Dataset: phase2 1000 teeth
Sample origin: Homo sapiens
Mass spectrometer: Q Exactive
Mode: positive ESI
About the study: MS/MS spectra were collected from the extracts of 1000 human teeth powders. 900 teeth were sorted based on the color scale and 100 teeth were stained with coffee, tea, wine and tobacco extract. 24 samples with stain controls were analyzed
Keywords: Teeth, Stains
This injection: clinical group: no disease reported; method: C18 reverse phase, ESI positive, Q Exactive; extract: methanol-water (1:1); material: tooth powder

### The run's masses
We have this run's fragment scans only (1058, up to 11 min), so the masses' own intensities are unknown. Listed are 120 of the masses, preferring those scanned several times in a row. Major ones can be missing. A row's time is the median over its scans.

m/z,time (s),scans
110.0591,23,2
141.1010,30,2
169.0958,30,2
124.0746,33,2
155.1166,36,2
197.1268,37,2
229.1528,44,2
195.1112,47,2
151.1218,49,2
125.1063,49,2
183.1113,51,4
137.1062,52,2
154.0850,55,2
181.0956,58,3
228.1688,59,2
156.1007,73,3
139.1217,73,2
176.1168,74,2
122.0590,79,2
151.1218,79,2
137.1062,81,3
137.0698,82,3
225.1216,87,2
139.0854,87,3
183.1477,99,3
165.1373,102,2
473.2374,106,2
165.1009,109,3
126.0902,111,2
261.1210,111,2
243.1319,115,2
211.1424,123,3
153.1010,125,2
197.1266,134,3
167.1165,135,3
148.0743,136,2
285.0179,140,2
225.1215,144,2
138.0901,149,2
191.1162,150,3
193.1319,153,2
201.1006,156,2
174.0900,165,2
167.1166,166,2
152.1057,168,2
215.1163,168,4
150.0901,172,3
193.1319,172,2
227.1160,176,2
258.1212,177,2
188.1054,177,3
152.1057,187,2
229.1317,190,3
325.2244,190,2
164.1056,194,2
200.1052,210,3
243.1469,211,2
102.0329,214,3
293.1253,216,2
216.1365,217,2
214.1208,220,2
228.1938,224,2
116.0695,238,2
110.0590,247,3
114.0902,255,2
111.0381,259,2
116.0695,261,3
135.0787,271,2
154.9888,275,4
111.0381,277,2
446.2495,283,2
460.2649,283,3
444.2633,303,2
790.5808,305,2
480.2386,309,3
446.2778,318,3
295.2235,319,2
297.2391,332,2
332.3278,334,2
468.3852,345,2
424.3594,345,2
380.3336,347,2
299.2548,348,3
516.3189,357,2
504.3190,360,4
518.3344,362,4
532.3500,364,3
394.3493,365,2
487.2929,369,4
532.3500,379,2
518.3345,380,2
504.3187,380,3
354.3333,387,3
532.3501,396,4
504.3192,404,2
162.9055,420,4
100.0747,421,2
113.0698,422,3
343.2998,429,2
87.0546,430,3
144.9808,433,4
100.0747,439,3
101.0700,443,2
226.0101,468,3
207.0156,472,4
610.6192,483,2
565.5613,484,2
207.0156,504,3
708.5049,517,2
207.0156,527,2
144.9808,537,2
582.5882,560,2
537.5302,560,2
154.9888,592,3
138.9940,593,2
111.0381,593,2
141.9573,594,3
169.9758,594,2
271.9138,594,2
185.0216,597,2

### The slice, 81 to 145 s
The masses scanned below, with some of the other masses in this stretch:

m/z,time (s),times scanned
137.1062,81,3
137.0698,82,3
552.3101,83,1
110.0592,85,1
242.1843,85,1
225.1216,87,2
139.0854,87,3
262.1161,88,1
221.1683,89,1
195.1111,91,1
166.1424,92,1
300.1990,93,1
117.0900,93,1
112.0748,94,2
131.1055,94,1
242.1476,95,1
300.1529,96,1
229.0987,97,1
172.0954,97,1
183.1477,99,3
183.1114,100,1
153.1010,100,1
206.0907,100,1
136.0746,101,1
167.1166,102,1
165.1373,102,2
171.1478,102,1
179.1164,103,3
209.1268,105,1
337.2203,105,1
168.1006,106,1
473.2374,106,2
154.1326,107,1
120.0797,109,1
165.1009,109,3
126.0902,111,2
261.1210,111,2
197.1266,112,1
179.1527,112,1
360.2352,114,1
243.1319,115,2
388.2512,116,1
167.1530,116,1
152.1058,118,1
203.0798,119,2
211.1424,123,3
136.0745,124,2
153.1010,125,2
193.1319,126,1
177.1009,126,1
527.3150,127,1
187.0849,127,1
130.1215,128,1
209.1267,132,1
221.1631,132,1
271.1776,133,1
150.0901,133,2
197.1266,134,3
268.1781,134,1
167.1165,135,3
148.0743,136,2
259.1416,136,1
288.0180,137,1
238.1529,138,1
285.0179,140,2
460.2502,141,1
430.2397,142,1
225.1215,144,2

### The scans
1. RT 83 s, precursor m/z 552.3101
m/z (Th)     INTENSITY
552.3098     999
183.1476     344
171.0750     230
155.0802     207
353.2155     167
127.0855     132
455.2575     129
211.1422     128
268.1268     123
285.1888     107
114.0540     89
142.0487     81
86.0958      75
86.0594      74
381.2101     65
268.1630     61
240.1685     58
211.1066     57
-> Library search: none. Ranked ion formulas (unconfirmed): C24H46N3O11+, score 0.14. Fragments with one fitting formula: 171.0750 C7H11N2O3+, 155.0802 C7H11N2O2+, 142.0487 C6H8NO3+, 127.0855 C6H11N2O+, 114.0540 C5H8NO2+, 86.0958 C5H12N+, 86.0594 C4H8NO+. Possible markers: 86.0958 (leucine or isoleucine immonium).

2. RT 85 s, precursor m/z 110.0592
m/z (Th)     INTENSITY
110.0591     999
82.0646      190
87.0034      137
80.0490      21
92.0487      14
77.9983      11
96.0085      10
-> Best ion formula, uncertain: C6H8NO+.
Peak assignments: 80.0490 = C5H6N+ (loss of CH2O); 82.0646 = C5H8N+ (loss of CO); 92.0487 = C6H6N+ (loss of H2O); 110.0591 = C6H8NO+ (precursor)

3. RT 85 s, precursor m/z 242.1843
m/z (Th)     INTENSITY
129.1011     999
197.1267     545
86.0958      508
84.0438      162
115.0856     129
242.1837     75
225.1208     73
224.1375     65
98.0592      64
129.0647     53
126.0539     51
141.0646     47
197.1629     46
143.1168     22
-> The ion is C12H24N3O2+. A better scan would help confirm this.
Peak assignments: 84.0438 = C4H6NO+ (loss of C8H18N2O); 86.0958 = C5H12N+ (loss of C7H12N2O2); 98.0592 = C5H8NO+ (loss of C7H16N2O); 115.0856 = C5H11N2O+ (loss of C7H13NO); 126.0539 = C6H8NO2+ (loss of C6H16N2); 129.0647 = C5H9N2O2+ (loss of C7H15N); 129.1011 = C6H13N2O+ (loss of C6H11NO); 141.0646 = C6H9N2O2+ (loss of C6H15N); 197.1267 = C10H17N2O2+ (loss of C2H7N); 197.1629 = C11H21N2O+ (loss of CH3NO); 242.1837 = C12H24N3O2+ (precursor)
Chance of each structure: isoleucyl-lysine, CCC(C)C(N)C(=O)NC(CCCCN)C(=O)O as [M+H-H2O]+, p=0.08; 3-(4-aminobutyl)-6-(2-methylpropyl)piperazine-2,5-dione, CC(C)CC1NC(=O)C(CCCCN)NC1=O as [M+H]+, p=0.07; something else, p=0.85

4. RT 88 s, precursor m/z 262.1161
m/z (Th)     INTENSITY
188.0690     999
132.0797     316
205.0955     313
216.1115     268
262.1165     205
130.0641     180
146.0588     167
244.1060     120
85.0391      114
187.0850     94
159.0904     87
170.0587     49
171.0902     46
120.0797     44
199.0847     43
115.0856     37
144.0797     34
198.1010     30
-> Tentatively Glycyl-tryptophan, NCC(=O)NC(Cc1c[nH]c2ccccc12)C(=O)O or a related isomer (C13H15N3O3, [M+H]+).
Peak assignments: 85.0391 = C3H5N2O+ (loss of C10H11NO2); 120.0797 = C8H10N+ (loss of C5H6N2O3); 130.0641 = C9H8N+ (loss of C4H8N2O3); 132.0797 = C9H10N+ (loss of C4H6N2O3); 146.0588 = C9H8NO+ (loss of C4H8N2O2); 159.0904 = C10H11N2+ (loss of C3H5NO3); 170.0587 = C11H8NO+ (loss of C2H8N2O2); 171.0902 = C11H11N2+ (loss of C2H5NO3); 187.0850 = C11H11N2O+ (loss of C2H5NO2); 188.0690 = C11H10NO2+ (loss of C2H6N2O); 199.0847 = C12H11N2O+ (loss of CH5NO2); 205.0955 = C11H13N2O2+ (loss of C2H3NO); 216.1115 = C12H14N3O+ (loss of CH2O2); 244.1060 = C13H14N3O2+ (loss of H2O); 262.1165 = C13H16N3O3+ (precursor)

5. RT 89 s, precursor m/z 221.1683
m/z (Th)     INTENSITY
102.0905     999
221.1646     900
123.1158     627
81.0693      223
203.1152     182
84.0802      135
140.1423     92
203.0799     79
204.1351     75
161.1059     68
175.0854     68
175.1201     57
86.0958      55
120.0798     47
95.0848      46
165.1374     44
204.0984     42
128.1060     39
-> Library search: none. Formula: undetermined. Fragments with one fitting formula: 102.0905 C5H12NO+, 86.0958 C5H12N+.

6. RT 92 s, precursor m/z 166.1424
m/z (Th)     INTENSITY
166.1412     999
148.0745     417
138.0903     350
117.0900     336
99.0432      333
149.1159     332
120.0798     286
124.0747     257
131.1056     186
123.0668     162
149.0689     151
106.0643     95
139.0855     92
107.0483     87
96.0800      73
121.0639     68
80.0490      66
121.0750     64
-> The ion is C7H20NO3+. A better scan would help confirm this.

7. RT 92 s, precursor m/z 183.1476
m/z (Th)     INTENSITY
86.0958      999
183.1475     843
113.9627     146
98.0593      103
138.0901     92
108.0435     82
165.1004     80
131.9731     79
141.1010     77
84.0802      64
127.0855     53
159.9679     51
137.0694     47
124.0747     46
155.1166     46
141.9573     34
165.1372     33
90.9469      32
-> Ion C10H19N2O+, likely [M+H]+ of C10H18N2O; structure open.
Peak assignments: 84.0802 = C5H10N+ (loss of C5H9NO); 86.0958 = C5H12N+ (loss of C5H7NO); 98.0593 = C5H8NO+ (loss of C5H11N); 124.0747 = C7H10NO+ (loss of C3H9N); 127.0855 = C6H11N2O+ (loss of C4H8); 138.0901 = C8H12NO+ (loss of C2H7N); 141.1010 = C7H13N2O+ (loss of C3H6); 155.1166 = C8H15N2O+ (loss of C2H4); 183.1475 = C10H19N2O+ (precursor)

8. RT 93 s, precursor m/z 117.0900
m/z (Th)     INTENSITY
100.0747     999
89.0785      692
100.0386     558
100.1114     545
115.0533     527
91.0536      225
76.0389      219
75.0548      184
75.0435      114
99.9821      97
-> Best ion formula, uncertain: C6H13O2+. A better scan would help confirm this.

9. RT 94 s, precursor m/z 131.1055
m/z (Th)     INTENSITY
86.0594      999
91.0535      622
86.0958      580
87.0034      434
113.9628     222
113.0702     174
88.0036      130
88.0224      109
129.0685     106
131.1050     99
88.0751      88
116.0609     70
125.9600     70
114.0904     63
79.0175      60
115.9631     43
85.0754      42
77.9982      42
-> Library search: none. Formula: undetermined. Fragments with one fitting formula: 88.0751 C4H10NO+, 86.0958 C5H12N+, 86.0594 C4H8NO+. Possible markers: 86.0958 (leucine or isoleucine immonium).

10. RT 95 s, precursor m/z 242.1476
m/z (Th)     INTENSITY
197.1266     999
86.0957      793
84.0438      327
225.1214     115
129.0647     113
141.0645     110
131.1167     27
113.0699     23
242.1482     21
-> Tentatively CC(C)CC1NC(=O)C(CCC(N)=O)NC1=O or a related isomer (C11H19N3O3, [M+H]+).
Peak assignments: 84.0438 = C4H6NO+ (loss of C7H14N2O2); 86.0957 = C5H12N+ (loss of C6H8N2O3); 129.0647 = C5H9N2O2+ (loss of C6H11NO); 141.0645 = C6H9N2O2+ (loss of C5H11NO); 197.1266 = C10H17N2O2+ (loss of CH3NO); 225.1214 = C11H17N2O3+ (loss of NH3); 242.1482 = C11H20N3O3+ (precursor)

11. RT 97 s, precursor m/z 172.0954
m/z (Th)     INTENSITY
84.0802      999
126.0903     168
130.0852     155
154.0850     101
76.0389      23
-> The ion is C8H14NO3+.
Peak assignments: 84.0802 = C5H10N+ (loss of C3H4O3); 126.0903 = C7H12NO+ (loss of CH2O2); 130.0852 = C6H12NO2+ (loss of C2H2O); 154.0850 = C8H12NO2+ (loss of H2O)

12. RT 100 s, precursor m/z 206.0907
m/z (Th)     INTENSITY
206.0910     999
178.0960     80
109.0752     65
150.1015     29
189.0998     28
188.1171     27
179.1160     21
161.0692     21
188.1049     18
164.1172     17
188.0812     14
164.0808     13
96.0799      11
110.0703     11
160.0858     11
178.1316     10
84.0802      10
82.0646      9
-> Ion C10H12N3O2+, likely [M+H]+ of C10H11N3O2; structure open.
Peak assignments: 82.0646 = C5H8N+ (loss of C5H4N2O2); 96.0799 = C6H10N+ (loss of C4H2N2O2); 109.0752 = C6H9N2+ (loss of C4H3NO2); 110.0703 = C5H8N3+ (loss of C5H4O2); 150.1015 = C8H12N3+ (loss of C2O2); 160.0858 = C9H10N3+ (loss of CH2O2); 161.0692 = C9H9N2O+ (loss of CH3NO); 164.0808 = C8H10N3O+ (loss of C2H2O); 178.0960 = C9H12N3O+ (loss of CO); 188.0812 = C10H10N3O+ (loss of H2O); 206.0910 = C10H12N3O2+ (precursor)

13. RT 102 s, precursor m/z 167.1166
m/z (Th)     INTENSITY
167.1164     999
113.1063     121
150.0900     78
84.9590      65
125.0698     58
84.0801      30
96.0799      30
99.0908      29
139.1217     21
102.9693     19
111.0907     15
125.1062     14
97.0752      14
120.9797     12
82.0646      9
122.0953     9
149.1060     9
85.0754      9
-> Best ion formula, uncertain: C9H15N2O+.
Peak assignments: 82.0646 = C5H8N+ (loss of C4H7NO); 84.0801 = C5H10N+ (loss of C4H5NO); 85.0754 = C4H9N2+ (loss of C5H6O); 96.0799 = C6H10N+ (loss of C3H5NO); 97.0752 = C5H9N2+ (loss of C4H6O); 99.0908 = C5H11N2+ (loss of C4H4O); 111.0907 = C6H11N2+ (loss of C3H4O); 113.1063 = C6H13N2+ (loss of C3H2O); 122.0953 = C8H12N+ (loss of CH3NO); 125.0698 = C6H9N2O+ (loss of C3H6); 125.1062 = C7H13N2+ (loss of C2H2O); 139.1217 = C8H15N2+ (loss of CO); 149.1060 = C9H13N2+ (loss of H2O); 150.0900 = C9H12NO+ (loss of NH3); 167.1164 = C9H15N2O+ (precursor)

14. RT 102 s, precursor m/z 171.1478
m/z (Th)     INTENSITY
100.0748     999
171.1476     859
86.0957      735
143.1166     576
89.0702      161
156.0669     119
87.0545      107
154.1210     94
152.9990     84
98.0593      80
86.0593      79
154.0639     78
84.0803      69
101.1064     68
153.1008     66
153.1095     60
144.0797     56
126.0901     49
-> Ion C9H19N2O+, likely [M+H]+ of C9H18N2O; structure open.
Peak assignments: 84.0803 = C5H10N+ (loss of C4H9NO); 86.0593 = C4H8NO+ (loss of C5H11N); 86.0957 = C5H12N+ (loss of C4H7NO); 87.0545 = C3H7N2O+ (loss of C6H12); 89.0702 = C3H9N2O+ (loss of C6H10); 98.0593 = C5H8NO+ (loss of C4H11N); 100.0748 = C5H10NO+ (loss of C4H9N); 101.1064 = C5H13N2+ (loss of C4H6O); 126.0901 = C7H12NO+ (loss of C2H7N); 143.1166 = C7H15N2O+ (loss of C2H4); 154.1210 = C9H16NO+ (loss of NH3); 171.1476 = C9H19N2O+ (precursor)

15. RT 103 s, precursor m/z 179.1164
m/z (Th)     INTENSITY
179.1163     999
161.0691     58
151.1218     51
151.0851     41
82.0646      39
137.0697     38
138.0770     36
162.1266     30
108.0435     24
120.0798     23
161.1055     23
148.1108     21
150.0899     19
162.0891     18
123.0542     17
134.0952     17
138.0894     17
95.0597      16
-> Best ion formula, uncertain: C10H15N2O+.
Peak assignments: 82.0646 = C5H8N+ (loss of C5H7NO); 95.0597 = C5H7N2+ (loss of C5H8O); 108.0435 = C6H6NO+ (loss of C4H9N); 120.0798 = C8H10N+ (loss of C2H5NO); 123.0542 = C6H7N2O+ (loss of C4H8); 134.0952 = C9H12N+ (loss of CH3NO); 137.0697 = C7H9N2O+ (loss of C3H6); 138.0770 = C7H10N2O+•; 138.0894 = C8H12NO+ (loss of C2H3N); 150.0899 = C9H12NO+ (loss of CH3N); 151.0851 = C8H11N2O+ (loss of C2H4); 151.1218 = C9H15N2+ (loss of CO); 161.1055 = C10H13N2+ (loss of H2O); 162.0891 = C10H12NO+ (loss of NH3); 179.1163 = C10H15N2O+ (precursor)

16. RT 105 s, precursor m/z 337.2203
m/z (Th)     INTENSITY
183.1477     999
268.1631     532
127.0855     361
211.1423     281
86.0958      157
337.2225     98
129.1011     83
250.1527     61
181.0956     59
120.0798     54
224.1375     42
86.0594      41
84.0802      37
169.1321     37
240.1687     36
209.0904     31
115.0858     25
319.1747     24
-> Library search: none. Ranked ion formulas (unconfirmed): C17H29N4O3+, score 0.87. The first would be C17H28N4O3 as [M+H]+. Assuming C17H29N4O3+: fragments: 268.1631 C13H22N3O3+, 250.1527 C13H20N3O2+, 224.1375 C11H18N3O2+, 211.1423 C11H19N2O2+, 183.1477 C10H19N2O+, 181.0956 C9H13N2O2+, 129.1011 C6H13N2O+, 127.0855 C6H11N2O+, 120.0798 C8H10N+, 86.0958 C5H12N+, 86.0594 C4H8NO+.

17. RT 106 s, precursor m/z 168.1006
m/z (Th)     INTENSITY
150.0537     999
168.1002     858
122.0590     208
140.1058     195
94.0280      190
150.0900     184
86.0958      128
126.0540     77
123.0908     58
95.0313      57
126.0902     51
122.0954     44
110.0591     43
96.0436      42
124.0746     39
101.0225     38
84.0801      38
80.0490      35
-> Best ion formula, uncertain: C9H14NO2+.

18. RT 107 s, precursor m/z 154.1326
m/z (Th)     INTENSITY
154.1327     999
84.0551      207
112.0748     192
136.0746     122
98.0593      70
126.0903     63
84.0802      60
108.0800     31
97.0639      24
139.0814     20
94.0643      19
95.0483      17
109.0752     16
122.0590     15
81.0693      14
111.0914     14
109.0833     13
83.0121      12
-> Ion C8H16N3+, likely [M+H]+ of C8H15N3; structure open.

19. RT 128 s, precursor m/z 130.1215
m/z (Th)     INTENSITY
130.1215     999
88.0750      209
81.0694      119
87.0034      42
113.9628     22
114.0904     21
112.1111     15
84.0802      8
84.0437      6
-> Ion C7H16NO+, likely [M+H]+ of C7H15NO; structure open.
Peak assignments: 81.0694 = C6H9+; 88.0750 = C4H10NO+ (loss of C3H6); 112.1111 = C7H14N+ (loss of H2O); 114.0904 = C6H12NO+ (loss of CH4); 130.1215 = C7H16NO+ (precursor)

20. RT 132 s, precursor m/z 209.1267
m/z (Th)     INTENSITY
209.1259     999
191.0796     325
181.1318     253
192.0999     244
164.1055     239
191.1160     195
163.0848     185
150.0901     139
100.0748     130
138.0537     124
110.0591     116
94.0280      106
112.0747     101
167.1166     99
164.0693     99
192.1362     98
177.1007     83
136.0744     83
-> The ion is C11H17N2O2+.
Peak assignments: 94.0280 = C5H4NO+ (loss of C6H13NO); 100.0748 = C5H10NO+ (loss of C6H7NO); 110.0591 = C6H8NO+ (loss of C5H9NO); 112.0747 = C6H10NO+ (loss of C5H7NO); 136.0744 = C8H10NO+ (loss of C3H7NO); 138.0537 = C7H8NO2+ (loss of C4H9N); 150.0901 = C9H12NO+ (loss of C2H5NO); 163.0848 = C9H11N2O+ (loss of C2H6O); 164.0693 = C9H10NO2+ (loss of C2H7N); 164.1055 = C10H14NO+ (loss of CH3NO); 167.1166 = C9H15N2O+ (loss of C2H2O); 177.1007 = C10H13N2O+ (loss of CH4O); 181.1318 = C10H17N2O+ (loss of CO); 191.1160 = C11H15N2O+ (loss of H2O); 192.0999 = C11H14NO2+ (loss of NH3); 209.1259 = C11H17N2O2+ (precursor)

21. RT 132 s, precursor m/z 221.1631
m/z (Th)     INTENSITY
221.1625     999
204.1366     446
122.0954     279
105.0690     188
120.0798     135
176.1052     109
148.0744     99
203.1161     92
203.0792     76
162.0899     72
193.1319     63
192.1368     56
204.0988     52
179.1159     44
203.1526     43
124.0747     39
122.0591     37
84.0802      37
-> Ion C13H21N2O+, likely [M+H]+ of C13H20N2O; structure open.
Peak assignments: 84.0802 = C5H10N+ (loss of C8H11NO); 105.0690 = C8H9+ (loss of C5H12N2O); 120.0798 = C8H10N+ (loss of C5H11NO); 122.0591 = C7H8NO+ (loss of C6H13N); 122.0954 = C8H12N+ (loss of C5H9NO); 124.0747 = C7H10NO+ (loss of C6H11N); 148.0744 = C9H10NO+ (loss of C4H11N); 162.0899 = C10H12NO+ (loss of C3H9N); 176.1052 = C11H14NO+ (loss of C2H7N); 179.1159 = C10H15N2O+ (loss of C3H6); 192.1368 = C12H18NO+ (loss of CH3N); 193.1319 = C11H17N2O+ (loss of C2H4); 203.1526 = C13H19N2+ (loss of H2O); 204.1366 = C13H18NO+ (loss of NH3); 221.1625 = C13H21N2O+ (precursor)

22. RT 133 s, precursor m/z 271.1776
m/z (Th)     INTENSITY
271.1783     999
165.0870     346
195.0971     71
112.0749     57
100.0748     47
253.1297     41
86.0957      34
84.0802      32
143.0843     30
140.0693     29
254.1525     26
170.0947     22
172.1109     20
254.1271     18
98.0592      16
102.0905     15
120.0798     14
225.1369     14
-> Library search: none. Formula: undetermined. Fragments with one fitting formula: 172.1109 C12H14N+, 170.0947 C12H12N+, 143.0843 C11H11+, 112.0749 C6H10NO+, 100.0748 C5H10NO+, 86.0957 C5H12N+, 84.0802 C5H10N+.

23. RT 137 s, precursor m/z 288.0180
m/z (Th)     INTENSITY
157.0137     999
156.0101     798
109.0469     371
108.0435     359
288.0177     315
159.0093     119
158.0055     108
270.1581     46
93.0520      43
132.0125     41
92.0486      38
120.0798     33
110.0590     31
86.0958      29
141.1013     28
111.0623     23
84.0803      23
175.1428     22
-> Likely Cc1onc(NS(=O)(=O)c2ccc(N)cc2)c1Cl (C10H10ClN3O3S, [M+H]+).
Peak assignments: 108.0435 = C6H6NO+ (loss of C4H5ClN2O2S); 156.0101 = C6H6NO2S+ (piece *S(=O)(=O)c1ccc(N)cc1); 159.0093 = C6H7O3S+ (loss of C4H4ClN3); 288.0177 = C10H11ClN3O3S+ (precursor)
Chance of each structure for C10H10ClN3O3S [M+H]+: Cc1onc(NS(=O)(=O)c2ccc(N)cc2)c1Cl, p=0.72; something else, p=0.28

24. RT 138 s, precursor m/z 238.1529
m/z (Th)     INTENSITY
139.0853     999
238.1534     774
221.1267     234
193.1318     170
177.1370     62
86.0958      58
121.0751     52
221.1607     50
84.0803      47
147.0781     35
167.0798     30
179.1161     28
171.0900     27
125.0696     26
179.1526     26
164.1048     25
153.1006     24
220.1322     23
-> Best ion formula, uncertain: C12H20N3O2+. A better scan would help confirm this.
Peak assignments: 84.0803 = C5H10N+ (loss of C7H10N2O2); 86.0958 = C5H12N+ (loss of C7H8N2O2); 121.0751 = C7H9N2+ (loss of C5H11NO2); 139.0853 = C7H11N2O+ (loss of C5H9NO); 177.1370 = C11H17N2+ (loss of CH3NO2); 193.1318 = C11H17N2O+ (loss of CH3NO); 221.1267 = C12H17N2O2+ (loss of NH3); 238.1534 = C12H20N3O2+ (precursor)

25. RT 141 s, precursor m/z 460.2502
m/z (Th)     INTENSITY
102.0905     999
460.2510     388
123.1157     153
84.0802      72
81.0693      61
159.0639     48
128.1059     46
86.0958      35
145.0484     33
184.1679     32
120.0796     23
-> Best ion formula, uncertain: C22H38NO9+. A better scan would help confirm this.
Peak assignments: 81.0693 = C6H9+; 84.0802 = C5H10N+; 102.0905 = C5H12NO+; 123.1157 = C9H15+; 128.1059 = C7H14NO+; 159.0639 = C7H11O4+; 460.2510 = C22H38NO9+ (precursor)

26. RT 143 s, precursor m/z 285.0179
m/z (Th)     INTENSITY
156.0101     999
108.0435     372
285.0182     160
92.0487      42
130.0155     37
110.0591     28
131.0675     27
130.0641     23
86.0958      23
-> Neutral formula C10H9ClN4O2S ([M+H]+); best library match Sulfachloropyridazine, SMILES Nc1ccc(S(=O)(=O)Nc2ccc(Cl)nn2)cc1. No standard was run, so an isomer is possible.
Peak assignments: 92.0487 = C6H6N+ (piece *c1ccc(N)cc1); 108.0435 = C6H6NO+ (loss of C4H4ClN3OS); 110.0591 = C6H8NO+ (loss of C4H2ClN3OS); 130.0155 = C4H5ClN3+ (piece *Nc1ccc(Cl)nn1); 156.0101 = C6H6NO2S+ (piece *S(=O)(=O)c1ccc(N)cc1); 285.0182 = C10H10ClN4O2S+ (precursor)

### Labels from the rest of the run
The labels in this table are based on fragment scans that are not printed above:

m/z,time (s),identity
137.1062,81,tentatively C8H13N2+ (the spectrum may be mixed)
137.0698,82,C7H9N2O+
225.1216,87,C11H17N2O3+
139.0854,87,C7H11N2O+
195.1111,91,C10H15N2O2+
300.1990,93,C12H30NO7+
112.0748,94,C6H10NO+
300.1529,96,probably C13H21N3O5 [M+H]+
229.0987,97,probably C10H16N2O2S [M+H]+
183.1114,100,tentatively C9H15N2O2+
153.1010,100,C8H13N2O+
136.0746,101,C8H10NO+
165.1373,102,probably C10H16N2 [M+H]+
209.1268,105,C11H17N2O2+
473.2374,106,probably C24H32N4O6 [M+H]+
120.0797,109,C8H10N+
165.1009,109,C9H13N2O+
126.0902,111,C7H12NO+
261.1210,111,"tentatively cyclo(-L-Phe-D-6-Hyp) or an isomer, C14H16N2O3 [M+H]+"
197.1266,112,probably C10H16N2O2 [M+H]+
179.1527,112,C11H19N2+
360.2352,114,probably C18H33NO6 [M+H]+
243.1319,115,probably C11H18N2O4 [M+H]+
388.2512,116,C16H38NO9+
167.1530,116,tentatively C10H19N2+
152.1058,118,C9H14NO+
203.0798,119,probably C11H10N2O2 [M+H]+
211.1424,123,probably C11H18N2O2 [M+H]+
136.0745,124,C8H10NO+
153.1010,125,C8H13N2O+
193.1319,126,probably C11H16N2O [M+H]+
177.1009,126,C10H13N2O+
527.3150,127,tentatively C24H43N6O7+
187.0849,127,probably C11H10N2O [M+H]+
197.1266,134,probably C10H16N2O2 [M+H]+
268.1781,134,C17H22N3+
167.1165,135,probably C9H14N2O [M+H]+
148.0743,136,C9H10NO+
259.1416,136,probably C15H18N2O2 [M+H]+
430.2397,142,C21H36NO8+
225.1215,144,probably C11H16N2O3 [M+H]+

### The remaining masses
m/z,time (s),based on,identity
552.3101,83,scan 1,unknown
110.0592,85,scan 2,tentatively C6H8NO+
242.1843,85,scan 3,probably C12H24N3O2+
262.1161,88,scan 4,"tentatively Glycyl-tryptophan or an isomer, C13H15N3O3 [M+H]+"
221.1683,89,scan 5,unknown
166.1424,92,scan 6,probably C7H20NO3+
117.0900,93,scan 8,tentatively C6H13O2+
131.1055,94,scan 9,unknown
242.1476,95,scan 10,"tentatively CC(C)CC1NC(=O)C(CCC(N)=O)NC1=O or an isomer, C11H19N3O3 [M+H]+"
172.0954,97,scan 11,C8H14NO3+
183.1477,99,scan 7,probably C10H18N2O [M+H]+
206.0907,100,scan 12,probably C10H11N3O2 [M+H]+
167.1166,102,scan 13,tentatively C9H15N2O+
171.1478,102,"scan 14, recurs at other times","probably C9H18N2O [M+H]+ (perhaps background, or a peak's tail)"
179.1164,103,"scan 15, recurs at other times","tentatively C10H15N2O+ (perhaps background, or a peak's tail)"
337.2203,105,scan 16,unknown
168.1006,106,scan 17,tentatively C9H14NO2+
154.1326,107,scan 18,probably C8H15N3 [M+H]+
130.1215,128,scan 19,probably C7H15NO [M+H]+
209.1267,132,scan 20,C11H17N2O2+
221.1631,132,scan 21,probably C13H20N2O [M+H]+
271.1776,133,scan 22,unknown
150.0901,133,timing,probably [M+H-NH3]+ of the molecule that gives 167.1165 (C9H14N2O)
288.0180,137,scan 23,"likely Cc1onc(NS(=O)(=O)c2ccc(N)cc2)c1Cl, C10H10ClN3O3S [M+H]+, often an added standard"
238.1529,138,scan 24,tentatively C12H20N3O2+
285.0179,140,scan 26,"putatively Sulfachloropyridazine, C10H9ClN4O2S [M+H]+, often an added standard"
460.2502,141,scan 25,tentatively C22H38NO9+

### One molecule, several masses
- At 135 s, 2 masses probably come from one molecule, C9H14N2O: 167.1165 [M+H]+ and 150.0901 [M+H-NH3]+.